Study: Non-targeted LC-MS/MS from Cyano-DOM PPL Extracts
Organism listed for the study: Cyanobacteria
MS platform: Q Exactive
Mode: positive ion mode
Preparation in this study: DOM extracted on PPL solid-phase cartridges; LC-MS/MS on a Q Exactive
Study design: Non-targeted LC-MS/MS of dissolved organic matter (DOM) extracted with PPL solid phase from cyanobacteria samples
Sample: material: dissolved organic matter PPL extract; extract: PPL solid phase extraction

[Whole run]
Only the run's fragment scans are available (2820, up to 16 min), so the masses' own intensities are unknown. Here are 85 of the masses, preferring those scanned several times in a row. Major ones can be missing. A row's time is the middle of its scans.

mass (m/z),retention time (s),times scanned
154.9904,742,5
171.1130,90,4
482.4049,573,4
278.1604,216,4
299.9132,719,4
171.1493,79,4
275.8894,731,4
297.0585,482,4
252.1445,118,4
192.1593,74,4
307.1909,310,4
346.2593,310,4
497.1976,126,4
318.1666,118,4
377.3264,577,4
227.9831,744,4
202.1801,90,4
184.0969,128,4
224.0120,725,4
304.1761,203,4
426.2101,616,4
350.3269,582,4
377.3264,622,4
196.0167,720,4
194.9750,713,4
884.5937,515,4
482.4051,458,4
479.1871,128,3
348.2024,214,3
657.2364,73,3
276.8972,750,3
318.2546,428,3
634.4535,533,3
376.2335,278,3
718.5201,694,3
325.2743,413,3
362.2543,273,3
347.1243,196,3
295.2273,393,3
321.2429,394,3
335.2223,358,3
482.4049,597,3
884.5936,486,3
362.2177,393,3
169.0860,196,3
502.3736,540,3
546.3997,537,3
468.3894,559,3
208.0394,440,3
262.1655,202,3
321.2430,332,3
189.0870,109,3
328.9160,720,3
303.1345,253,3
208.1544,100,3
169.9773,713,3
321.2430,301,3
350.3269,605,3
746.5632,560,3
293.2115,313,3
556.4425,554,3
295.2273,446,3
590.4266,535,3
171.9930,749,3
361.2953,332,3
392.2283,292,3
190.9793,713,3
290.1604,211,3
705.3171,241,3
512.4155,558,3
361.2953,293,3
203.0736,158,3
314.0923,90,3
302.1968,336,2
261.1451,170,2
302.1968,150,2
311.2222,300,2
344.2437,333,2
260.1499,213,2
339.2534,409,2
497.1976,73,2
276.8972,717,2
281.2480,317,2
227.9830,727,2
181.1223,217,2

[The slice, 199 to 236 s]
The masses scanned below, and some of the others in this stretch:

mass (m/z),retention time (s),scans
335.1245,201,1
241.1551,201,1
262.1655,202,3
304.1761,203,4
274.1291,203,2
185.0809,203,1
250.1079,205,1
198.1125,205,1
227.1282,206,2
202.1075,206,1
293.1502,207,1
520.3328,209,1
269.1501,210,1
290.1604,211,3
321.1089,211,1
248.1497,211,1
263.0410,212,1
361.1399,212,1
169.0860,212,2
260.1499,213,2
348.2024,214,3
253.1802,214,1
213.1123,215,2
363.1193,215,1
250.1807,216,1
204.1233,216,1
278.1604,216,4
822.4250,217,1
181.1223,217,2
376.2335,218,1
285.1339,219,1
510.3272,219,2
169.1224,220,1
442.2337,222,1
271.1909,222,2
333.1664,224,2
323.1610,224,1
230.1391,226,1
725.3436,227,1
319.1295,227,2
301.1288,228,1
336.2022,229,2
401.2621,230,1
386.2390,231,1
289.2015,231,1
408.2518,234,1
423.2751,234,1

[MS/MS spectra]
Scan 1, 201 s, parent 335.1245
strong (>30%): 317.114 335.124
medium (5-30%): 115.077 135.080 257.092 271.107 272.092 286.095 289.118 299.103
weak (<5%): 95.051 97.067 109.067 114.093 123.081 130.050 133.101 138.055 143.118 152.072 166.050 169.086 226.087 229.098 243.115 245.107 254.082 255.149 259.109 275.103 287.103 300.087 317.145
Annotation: C16H19N2O6+; most likely C16H18N2O6 as [M+H]+. No structure assigned.
Peaks:
m/z 335.124 C16H19N2O6+ precursor
m/z 317.114 C16H17N2O5+ (loss of H2O)
m/z 300.087 C16H14NO5+ (loss of H2O + NH3)
m/z 299.103 C16H15N2O4+ (loss of 2 H2O)
m/z 289.118 C15H17N2O4+ (loss of CH2O2)
m/z 272.092 C15H14NO4+ (loss of CH5NO2)
m/z 271.107 C15H15N2O3+ (loss of CH2O2 + H2O)
m/z 257.092 C14H13N2O3+ (loss of C2H6O3)
m/z 169.086 C9H13O3+
m/z 135.080 C9H11O+
m/z 130.050 C5H8NO3+

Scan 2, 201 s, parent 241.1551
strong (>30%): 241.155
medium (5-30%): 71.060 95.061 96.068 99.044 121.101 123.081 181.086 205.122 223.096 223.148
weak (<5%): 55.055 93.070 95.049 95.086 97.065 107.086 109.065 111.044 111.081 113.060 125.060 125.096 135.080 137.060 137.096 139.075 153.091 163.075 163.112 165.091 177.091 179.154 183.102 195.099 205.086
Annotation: Ion formula C12H21N2O3+; adduct and structure open.
Peaks:
m/z 241.155 C12H21N2O3+ precursor
m/z 183.102 C10H15O3+ (loss of C2H6N2)
m/z 181.086 C10H13O3+ (loss of C2H8N2)
m/z 179.154 C11H19N2+ (loss of CH2O3)
m/z 177.091 C11H13O2+
m/z 165.091 C10H13O2+ (loss of C2H8N2O)
m/z 163.112 C11H15O+ (loss of CH6N2O2)
m/z 163.075 C10H11O2+
m/z 153.091 C9H13O2+ (loss of C3H8N2O)
m/z 139.075 C8H11O2+
m/z 137.096 C9H13O+
m/z 137.060 C8H9O2+
m/z 135.080 C9H11O+
m/z 125.096 C8H13O+
m/z 125.060 C7H9O2+
m/z 123.081 C8H11O+
m/z 121.101 C9H13+
m/z 113.060 C6H9O2+
m/z 111.081 C7H11O+
m/z 111.044 C6H7O2+
m/z 109.065 C7H9O+
m/z 107.086 C8H11+
m/z 99.044 C5H7O2+
m/z 97.065 C6H9O+
m/z 95.086 C7H11+
m/z 95.061 C5H7N2+
m/z 95.049 C6H7O+
m/z 93.070 C7H9+
m/z 71.060 C3H7N2+
m/z 55.055 C4H7+

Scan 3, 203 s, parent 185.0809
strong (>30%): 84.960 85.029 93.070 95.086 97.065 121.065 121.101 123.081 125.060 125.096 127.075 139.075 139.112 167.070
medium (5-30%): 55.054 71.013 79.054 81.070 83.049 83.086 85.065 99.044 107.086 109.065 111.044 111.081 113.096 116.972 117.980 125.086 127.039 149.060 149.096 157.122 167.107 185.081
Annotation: Ion formula C9H13O4+; adduct and structure open.
Peaks:
m/z 185.081 C9H13O4+ precursor
m/z 167.070 C9H11O3+ (loss of H2O)
m/z 149.060 C9H9O2+ (loss of 2 H2O)
m/z 139.075 C8H11O2+ (loss of CH2O2)
m/z 127.075 C7H11O2+ (loss of C2H2O2)
m/z 127.039 C6H7O3+ (loss of C3H6O)
m/z 125.060 C7H9O2+ (loss of C2H4O2)
m/z 123.081 C8H11O+ (loss of CH2O3)
m/z 121.065 C8H9O+ (loss of CH2O2 + H2O)
m/z 113.096 C7H13O+ (loss of C2O3)
m/z 111.081 C7H11O+ (loss of C2H2O3)
m/z 111.044 C6H7O2+ (loss of C3H6O2)
m/z 109.065 C7H9O+ (loss of C2H4O3)
m/z 107.086 C8H11+ (loss of CH2O4)
m/z 99.044 C5H7O2+ (loss of C4H6O2)
m/z 97.065 C6H9O+ (loss of C3H4O3)
m/z 95.086 C7H11+ (loss of C2H2O4)
m/z 93.070 C7H9+ (loss of C2H4O4)
m/z 85.065 C5H9O+
m/z 85.029 C4H5O2+
m/z 83.086 C6H11+
m/z 83.049 C5H7O+
m/z 81.070 C6H9+
m/z 79.054 C6H7+
m/z 71.013 C3H3O2+
m/z 55.054 C4H7+

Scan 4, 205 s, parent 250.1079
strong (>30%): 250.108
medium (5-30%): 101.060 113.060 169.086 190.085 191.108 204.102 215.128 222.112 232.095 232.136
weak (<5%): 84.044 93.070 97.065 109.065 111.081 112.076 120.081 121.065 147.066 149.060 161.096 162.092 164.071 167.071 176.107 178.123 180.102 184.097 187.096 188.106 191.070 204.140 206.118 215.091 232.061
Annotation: Ion formula C13H16NO4+; adduct and structure open.
Peaks:
m/z 250.108 C13H16NO4+ precursor
m/z 222.112 C12H16NO3+ (loss of CO)
m/z 206.118 C12H16NO2+ (loss of CO2)
m/z 204.102 C12H14NO2+ (loss of CH2O2)
m/z 191.108 C12H15O2+ (loss of CHNO2)
m/z 191.070 C11H11O3+ (loss of C2H5NO)
m/z 188.106 C12H14NO+ (loss of CH2O3)
m/z 184.097 C9H14NO3+ (loss of C4H2O)
m/z 180.102 C10H14NO2+ (loss of C3H2O2)
m/z 178.123 C11H16NO+ (loss of C2O3)
m/z 176.107 C11H14NO+ (loss of C2H2O3)
m/z 169.086 C9H13O3+ (loss of C4H3NO)
m/z 167.071 C9H11O3+ (loss of C4H5NO)
m/z 164.071 C9H10NO2+ (loss of C4H6O2)
m/z 162.092 C10H12NO+ (loss of C3H4O3)
m/z 161.096 C11H13O+ (loss of C2H3NO3)
m/z 149.060 C9H9O2+
m/z 147.066 C6H11O4+
m/z 121.065 C8H9O+
m/z 120.081 C8H10N+
m/z 113.060 C6H9O2+
m/z 112.076 C6H10NO+
m/z 111.081 C7H11O+
m/z 109.065 C7H9O+
m/z 101.060 C5H9O2+
m/z 97.065 C6H9O+
m/z 93.070 C7H9+
m/z 84.044 C4H6NO+

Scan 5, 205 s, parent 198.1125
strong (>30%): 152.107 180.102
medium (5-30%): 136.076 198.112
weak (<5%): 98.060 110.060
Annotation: C10H16NO3+; most likely C10H15NO3 as [M+H]+. No structure assigned.
Peaks:
m/z 198.112 C10H16NO3+ precursor
m/z 180.102 C10H14NO2+ (loss of H2O)
m/z 152.107 C9H14NO+ (loss of CH2O2)
m/z 136.076 C8H10NO+ (loss of C2H6O2)

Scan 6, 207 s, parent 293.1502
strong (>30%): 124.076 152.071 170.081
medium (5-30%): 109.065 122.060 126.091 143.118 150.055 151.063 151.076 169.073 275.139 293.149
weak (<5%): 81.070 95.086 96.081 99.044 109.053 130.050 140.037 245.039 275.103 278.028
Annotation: Ion formula C15H21N2O4+; adduct and structure open.
Peaks:
m/z 293.149 C15H21N2O4+ precursor
m/z 275.139 C15H19N2O3+ (loss of H2O)
m/z 170.081 C8H12NO3+
m/z 152.071 C8H10NO2+
m/z 151.076 C9H11O2+
m/z 150.055 C8H8NO2+
m/z 143.118 C7H15N2O+
m/z 126.091 C7H12NO+
m/z 124.076 C7H10NO+
m/z 122.060 C7H8NO+
m/z 109.065 C7H9O+
m/z 96.081 C6H10N+

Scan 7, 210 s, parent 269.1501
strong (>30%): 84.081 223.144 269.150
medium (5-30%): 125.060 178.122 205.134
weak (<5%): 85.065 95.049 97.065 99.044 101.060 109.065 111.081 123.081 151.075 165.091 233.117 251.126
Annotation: C13H21N2O4+; most likely C13H20N2O4 as [M+H]+. No structure assigned. Likely class: Carboxylic acids and derivatives.
Chance of each structure for C13H20N2O4 [M+H]+:
C#CC1CCOC1C(=O)NCCCCC(N)C(=O)O: 0.10
none of these: 0.90
Peaks:
m/z 269.150 C13H21N2O4+ precursor
m/z 223.144 C12H19N2O2+ (loss of CH2O2)
m/z 205.134 C12H17N2O+ (loss of CH2O2 + H2O)
m/z 178.122 C11H16NO+ (loss of C2H5NO3)
m/z 165.091 C10H13O2+
m/z 125.060 C7H9O2+
m/z 84.081 C5H10N+

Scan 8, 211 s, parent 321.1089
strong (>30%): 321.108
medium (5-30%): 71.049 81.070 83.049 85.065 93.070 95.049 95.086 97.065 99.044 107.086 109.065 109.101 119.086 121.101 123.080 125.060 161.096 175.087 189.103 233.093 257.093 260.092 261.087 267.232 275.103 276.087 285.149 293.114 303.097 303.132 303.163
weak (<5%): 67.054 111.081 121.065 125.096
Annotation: Ion formula C15H17N2O6+; adduct and structure open.
Peaks:
m/z 321.108 C15H17N2O6+ precursor
m/z 303.097 C15H15N2O5+ (loss of H2O)
m/z 293.114 C14H17N2O5+ (loss of CO)
m/z 276.087 C14H14NO5+ (loss of CH3NO)
m/z 275.103 C14H15N2O4+ (loss of CH2O2)
m/z 261.087 C13H13N2O4+ (loss of C2H4O2)
m/z 260.092 C14H14NO4+ (loss of CH3NO2)
m/z 257.093 C14H13N2O3+ (loss of CH2O2 + H2O)
m/z 233.093 C12H13N2O3+ (loss of C3H4O3)
m/z 175.087 C10H11N2O+
m/z 161.096 C11H13O+
m/z 125.096 C8H13O+
m/z 125.060 C7H9O2+
m/z 123.080 C8H11O+
m/z 121.101 C9H13+
m/z 121.065 C8H9O+
m/z 119.086 C9H11+
m/z 111.081 C7H11O+
m/z 109.101 C8H13+
m/z 109.065 C7H9O+
m/z 107.086 C8H11+
m/z 99.044 C5H7O2+
m/z 97.065 C6H9O+
m/z 95.086 C7H11+
m/z 95.049 C6H7O+
m/z 93.070 C7H9+
m/z 85.065 C5H9O+
m/z 83.049 C5H7O+
m/z 81.070 C6H9+
m/z 71.049 C4H7O+
m/z 67.054 C5H7+

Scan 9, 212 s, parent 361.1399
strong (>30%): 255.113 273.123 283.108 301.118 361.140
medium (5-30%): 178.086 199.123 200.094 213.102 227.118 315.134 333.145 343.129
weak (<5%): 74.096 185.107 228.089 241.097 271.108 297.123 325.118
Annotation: C18H21N2O6+; most likely C18H20N2O6 as [M+H]+. No structure assigned.
Chance of each structure for C18H20N2O6 [M+H]+:
CC1=C(CCC(=O)O)C(=Cc2[nH]c(C=O)c(C)c2CCC(=O)O)NC1=O (in silico): 0.09
Cc1c(-c2[nH]c(C=O)c(CCC(=O)O)c2C)[nH]c(C=O)c1CCC(=O)O (in silico): 0.03
Cc1c(C=O)[nH]c(-c2[nH]c(C=O)c(C)c2CCC(=O)O)c1CCC(=O)O (in silico): 0.03
none of these: 0.85
Peaks:
m/z 361.140 C18H21N2O6+ precursor
m/z 343.129 C18H19N2O5+ (loss of H2O)
m/z 333.145 C17H21N2O5+ (loss of CO)
m/z 315.134 C17H19N2O4+ (loss of CH2O2)
m/z 301.118 C16H17N2O4+ (loss of C2H4O2)
m/z 283.108 C16H15N2O3+ (loss of C2H6O3)
m/z 273.123 C15H17N2O3+ (loss of C3H4O3)
m/z 255.113 C15H15N2O2+
m/z 241.097 C14H13N2O2+
m/z 227.118 C14H15N2O+
m/z 213.102 C13H13N2O+
m/z 199.123 C13H15N2+
m/z 178.086 C10H12NO2+
m/z 74.096 C4H12N+

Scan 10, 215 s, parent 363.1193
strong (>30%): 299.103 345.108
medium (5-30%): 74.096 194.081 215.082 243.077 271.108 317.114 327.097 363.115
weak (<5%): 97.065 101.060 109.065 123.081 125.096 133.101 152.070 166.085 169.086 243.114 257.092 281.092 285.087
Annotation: C17H19N2O7+; most likely C17H18N2O7 as [M+H]+. No structure assigned.
Peaks:
m/z 363.115 C17H19N2O7+ precursor
m/z 345.108 C17H17N2O6+ (loss of H2O)
m/z 327.097 C17H15N2O5+ (loss of 2 H2O)
m/z 317.114 C16H17N2O5+ (loss of CH2O2)
m/z 299.103 C16H15N2O4+ (loss of CH2O2 + H2O)
m/z 281.092 C16H13N2O3+
m/z 271.108 C15H15N2O3+ (loss of C2H4O4)
m/z 243.114 C14H15N2O2+
m/z 243.077 C13H11N2O3+
m/z 215.082 C12H11N2O2+
m/z 194.081 C10H12NO3+
m/z 166.085 C9H12NO2+
m/z 152.070 C8H10NO2+
m/z 74.096 C4H12N+

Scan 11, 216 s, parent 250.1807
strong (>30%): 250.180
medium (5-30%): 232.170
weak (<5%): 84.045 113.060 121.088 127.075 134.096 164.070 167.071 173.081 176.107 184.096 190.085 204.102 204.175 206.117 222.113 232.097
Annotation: Ion formula C15H24NO2+; adduct and structure open.
Chance of each structure for C15H23NO2 [M+H]+:
5-(4,4-dimethylpiperidin-1-yl)-2-(1-hydroxyethyl)phenol, CC(O)c1ccc(N2CCC(C)(C)CC2)cc1O: 0.06
Nupharolutine, CC1CCC(c2ccoc2)N2CC(C)(O)CCC12: 0.04
none of these: 0.90
Peaks:
m/z 250.180 C15H24NO2+ precursor
m/z 232.170 C15H22NO+ (loss of H2O)
m/z 204.175 C14H22N+ (loss of CH2O2)
m/z 176.107 C11H14NO+ (loss of C4H10O)
m/z 164.070 C9H10NO2+ (loss of C6H14)
m/z 134.096 C9H12N+
m/z 84.045 C4H6NO+

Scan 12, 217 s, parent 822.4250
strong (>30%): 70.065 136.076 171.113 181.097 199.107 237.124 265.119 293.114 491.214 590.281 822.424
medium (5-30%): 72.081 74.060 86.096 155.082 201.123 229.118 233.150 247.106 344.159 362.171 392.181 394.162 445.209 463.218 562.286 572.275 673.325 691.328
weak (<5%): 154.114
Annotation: Small ions: 171.113 C8H15N2O2+, 136.076 C8H10NO+, 86.096 C5H12N+, 74.060 C3H8NO+, 72.081 C4H10N+, 70.065 C4H8N+.

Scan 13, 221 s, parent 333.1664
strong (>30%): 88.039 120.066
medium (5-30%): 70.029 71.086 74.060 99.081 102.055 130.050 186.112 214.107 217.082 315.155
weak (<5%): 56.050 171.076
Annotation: C14H25N2O7+; most likely C14H24N2O7 as [M+H]+. No structure assigned.
Chance of each structure for C14H24N2O7 [M+H]+:
CCCCCC(=O)NC(CC(=O)O)C(=O)NC(C(=O)O)C(C)O (in silico): 0.19
none of these: 0.81
Peaks:
m/z 315.155 C14H23N2O6+ (loss of H2O)
m/z 217.082 C8H13N2O5+
m/z 214.107 C10H16NO4+
m/z 186.112 C9H16NO3+
m/z 171.076 C7H11N2O3+
m/z 130.050 C5H8NO3+
m/z 120.066 C4H10NO3+
m/z 102.055 C4H8NO2+
m/z 99.081 C6H11O+
m/z 88.039 C3H6NO2+
m/z 74.060 C3H8NO+
m/z 71.086 C5H11+
m/z 70.029 C3H4NO+
m/z 56.050 C3H6N+

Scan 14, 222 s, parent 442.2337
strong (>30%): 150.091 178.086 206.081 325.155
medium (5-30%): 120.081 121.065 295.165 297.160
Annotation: C24H32N3O5+; most likely C24H31N3O5 as [M+H]+. No structure assigned.
Peaks:
m/z 325.155 C19H21N2O3+
m/z 297.160 C18H21N2O2+
m/z 295.165 C15H23N2O4+
m/z 206.081 C11H12NO3+
m/z 178.086 C10H12NO2+
m/z 150.091 C9H12NO+
m/z 121.065 C8H9O+
m/z 120.081 C8H10N+

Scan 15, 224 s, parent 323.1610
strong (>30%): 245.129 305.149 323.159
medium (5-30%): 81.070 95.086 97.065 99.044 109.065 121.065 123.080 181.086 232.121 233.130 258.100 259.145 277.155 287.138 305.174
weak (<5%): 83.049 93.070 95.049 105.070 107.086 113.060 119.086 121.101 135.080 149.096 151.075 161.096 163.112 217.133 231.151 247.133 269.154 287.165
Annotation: Ion formula probably C16H23N2O5+.
Peaks:
m/z 323.159 C16H23N2O5+ precursor
m/z 305.149 C16H21N2O4+ (loss of H2O)
m/z 287.138 C16H19N2O3+ (loss of 2 H2O)
m/z 277.155 C15H21N2O3+ (loss of CH2O2)
m/z 259.145 C15H19N2O2+ (loss of CH2O2 + H2O)
m/z 245.129 C14H17N2O2+ (loss of C2H6O3)
m/z 232.121 C13H16N2O2+•
m/z 181.086 C10H13O3+
m/z 161.096 C11H13O+
m/z 135.080 C9H11O+
m/z 123.080 C8H11O+
m/z 121.065 C8H9O+
m/z 119.086 C9H11+
m/z 109.065 C7H9O+
m/z 107.086 C8H11+
m/z 99.044 C5H7O2+
m/z 97.065 C6H9O+
m/z 95.086 C7H11+
m/z 93.070 C7H9+
m/z 83.049 C5H7O+
m/z 81.070 C6H9+

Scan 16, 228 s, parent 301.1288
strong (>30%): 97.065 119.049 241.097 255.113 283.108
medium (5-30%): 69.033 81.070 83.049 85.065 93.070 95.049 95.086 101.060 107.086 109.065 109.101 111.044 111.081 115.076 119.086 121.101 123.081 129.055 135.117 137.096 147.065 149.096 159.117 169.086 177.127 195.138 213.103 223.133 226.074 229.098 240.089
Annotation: C14H21O7+; most likely C14H20O7 as [M+H]+. No structure assigned.
Chance of each structure for C14H20O7 [M+H]+:
Cc1ccc(C(=O)OCC(O)C(O)C(O)C(O)CO)cc1: 0.24
Cc1ccccc1C(=O)OCC(O)C(O)C(O)C(O)CO: 0.08
none of these: 0.68
Peaks:
m/z 223.133 C13H19O3+ (loss of CH2O4)
m/z 195.138 C12H19O2+
m/z 177.127 C12H17O+
m/z 169.086 C9H13O3+
m/z 159.117 C12H15+
m/z 149.096 C10H13O+
m/z 147.065 C6H11O4+
m/z 137.096 C9H13O+
m/z 135.117 C10H15+
m/z 129.055 C6H9O3+
m/z 123.081 C8H11O+
m/z 121.101 C9H13+
m/z 119.086 C9H11+
m/z 119.049 C8H7O+
m/z 115.076 C6H11O2+
m/z 111.081 C7H11O+
m/z 111.044 C6H7O2+
m/z 109.101 C8H13+
m/z 109.065 C7H9O+
m/z 107.086 C8H11+
m/z 101.060 C5H9O2+
m/z 97.065 C6H9O+
m/z 95.086 C7H11+
m/z 95.049 C6H7O+
m/z 93.070 C7H9+
m/z 85.065 C5H9O+
m/z 83.049 C5H7O+
m/z 81.070 C6H9+
m/z 69.033 C4H5O+

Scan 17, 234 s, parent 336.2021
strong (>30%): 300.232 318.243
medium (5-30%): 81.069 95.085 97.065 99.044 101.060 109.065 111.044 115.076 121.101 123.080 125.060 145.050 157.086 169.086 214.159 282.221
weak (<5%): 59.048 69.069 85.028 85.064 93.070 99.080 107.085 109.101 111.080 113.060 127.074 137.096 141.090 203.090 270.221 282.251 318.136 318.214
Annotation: Ion formula C15H30NO7+; adduct and structure open. This scan alone may not settle the call.

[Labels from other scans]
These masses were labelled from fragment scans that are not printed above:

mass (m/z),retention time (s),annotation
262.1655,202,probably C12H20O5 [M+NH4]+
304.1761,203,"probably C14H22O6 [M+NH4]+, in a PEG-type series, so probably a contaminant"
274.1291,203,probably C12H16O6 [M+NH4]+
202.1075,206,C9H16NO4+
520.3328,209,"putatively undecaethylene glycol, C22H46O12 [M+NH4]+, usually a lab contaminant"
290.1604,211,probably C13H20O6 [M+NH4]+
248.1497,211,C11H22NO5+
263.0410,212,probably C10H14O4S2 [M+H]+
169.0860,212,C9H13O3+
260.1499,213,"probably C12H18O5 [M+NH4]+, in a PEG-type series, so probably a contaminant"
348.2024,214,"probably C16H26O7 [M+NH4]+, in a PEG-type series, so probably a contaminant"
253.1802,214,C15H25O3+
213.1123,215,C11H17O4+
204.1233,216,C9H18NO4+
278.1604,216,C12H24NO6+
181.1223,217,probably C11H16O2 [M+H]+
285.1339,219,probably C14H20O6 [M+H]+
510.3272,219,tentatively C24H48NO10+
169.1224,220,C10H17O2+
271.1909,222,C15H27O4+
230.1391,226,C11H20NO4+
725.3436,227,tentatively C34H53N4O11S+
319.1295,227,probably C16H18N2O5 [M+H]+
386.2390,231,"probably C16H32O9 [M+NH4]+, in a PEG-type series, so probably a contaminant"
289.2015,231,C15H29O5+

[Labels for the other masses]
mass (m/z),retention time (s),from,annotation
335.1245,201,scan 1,probably C16H18N2O6 [M+H]+
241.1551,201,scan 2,C12H21N2O3+
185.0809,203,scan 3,C9H13O4+
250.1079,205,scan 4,C13H16NO4+
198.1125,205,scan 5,probably C10H15NO3 [M+H]+
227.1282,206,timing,probably [M+H-H2O]+ of the molecule that gives 262.1655 (C12H20O5)
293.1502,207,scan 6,C15H21N2O4+
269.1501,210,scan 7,probably C13H20N2O4 [M+H]+
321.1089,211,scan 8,C15H17N2O6+
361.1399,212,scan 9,probably C18H20N2O6 [M+H]+
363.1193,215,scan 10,probably C17H18N2O7 [M+H]+
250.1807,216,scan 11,C15H24NO2+
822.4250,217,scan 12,unassigned
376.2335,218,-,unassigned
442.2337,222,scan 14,probably C24H31N3O5 [M+H]+
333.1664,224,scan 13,probably C14H24N2O7 [M+H]+
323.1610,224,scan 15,tentatively C16H23N2O5+
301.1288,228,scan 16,probably C14H20O7 [M+H]+
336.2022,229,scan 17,probably C15H30NO7+
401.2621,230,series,"likely an ethoxylated polymer, in a series 44.026 Da apart in neutral mass"
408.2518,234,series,"likely an ethoxylated polymer, in a series 44.026 Da apart in neutral mass"
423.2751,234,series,"likely an ethoxylated polymer, in a series 44.026 Da apart in neutral mass"

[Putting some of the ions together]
- At 202 s, 2 masses probably come from one molecule, C12H20O5: 262.1655 [M+NH4]+ and 227.1282 [M+H-H2O]+.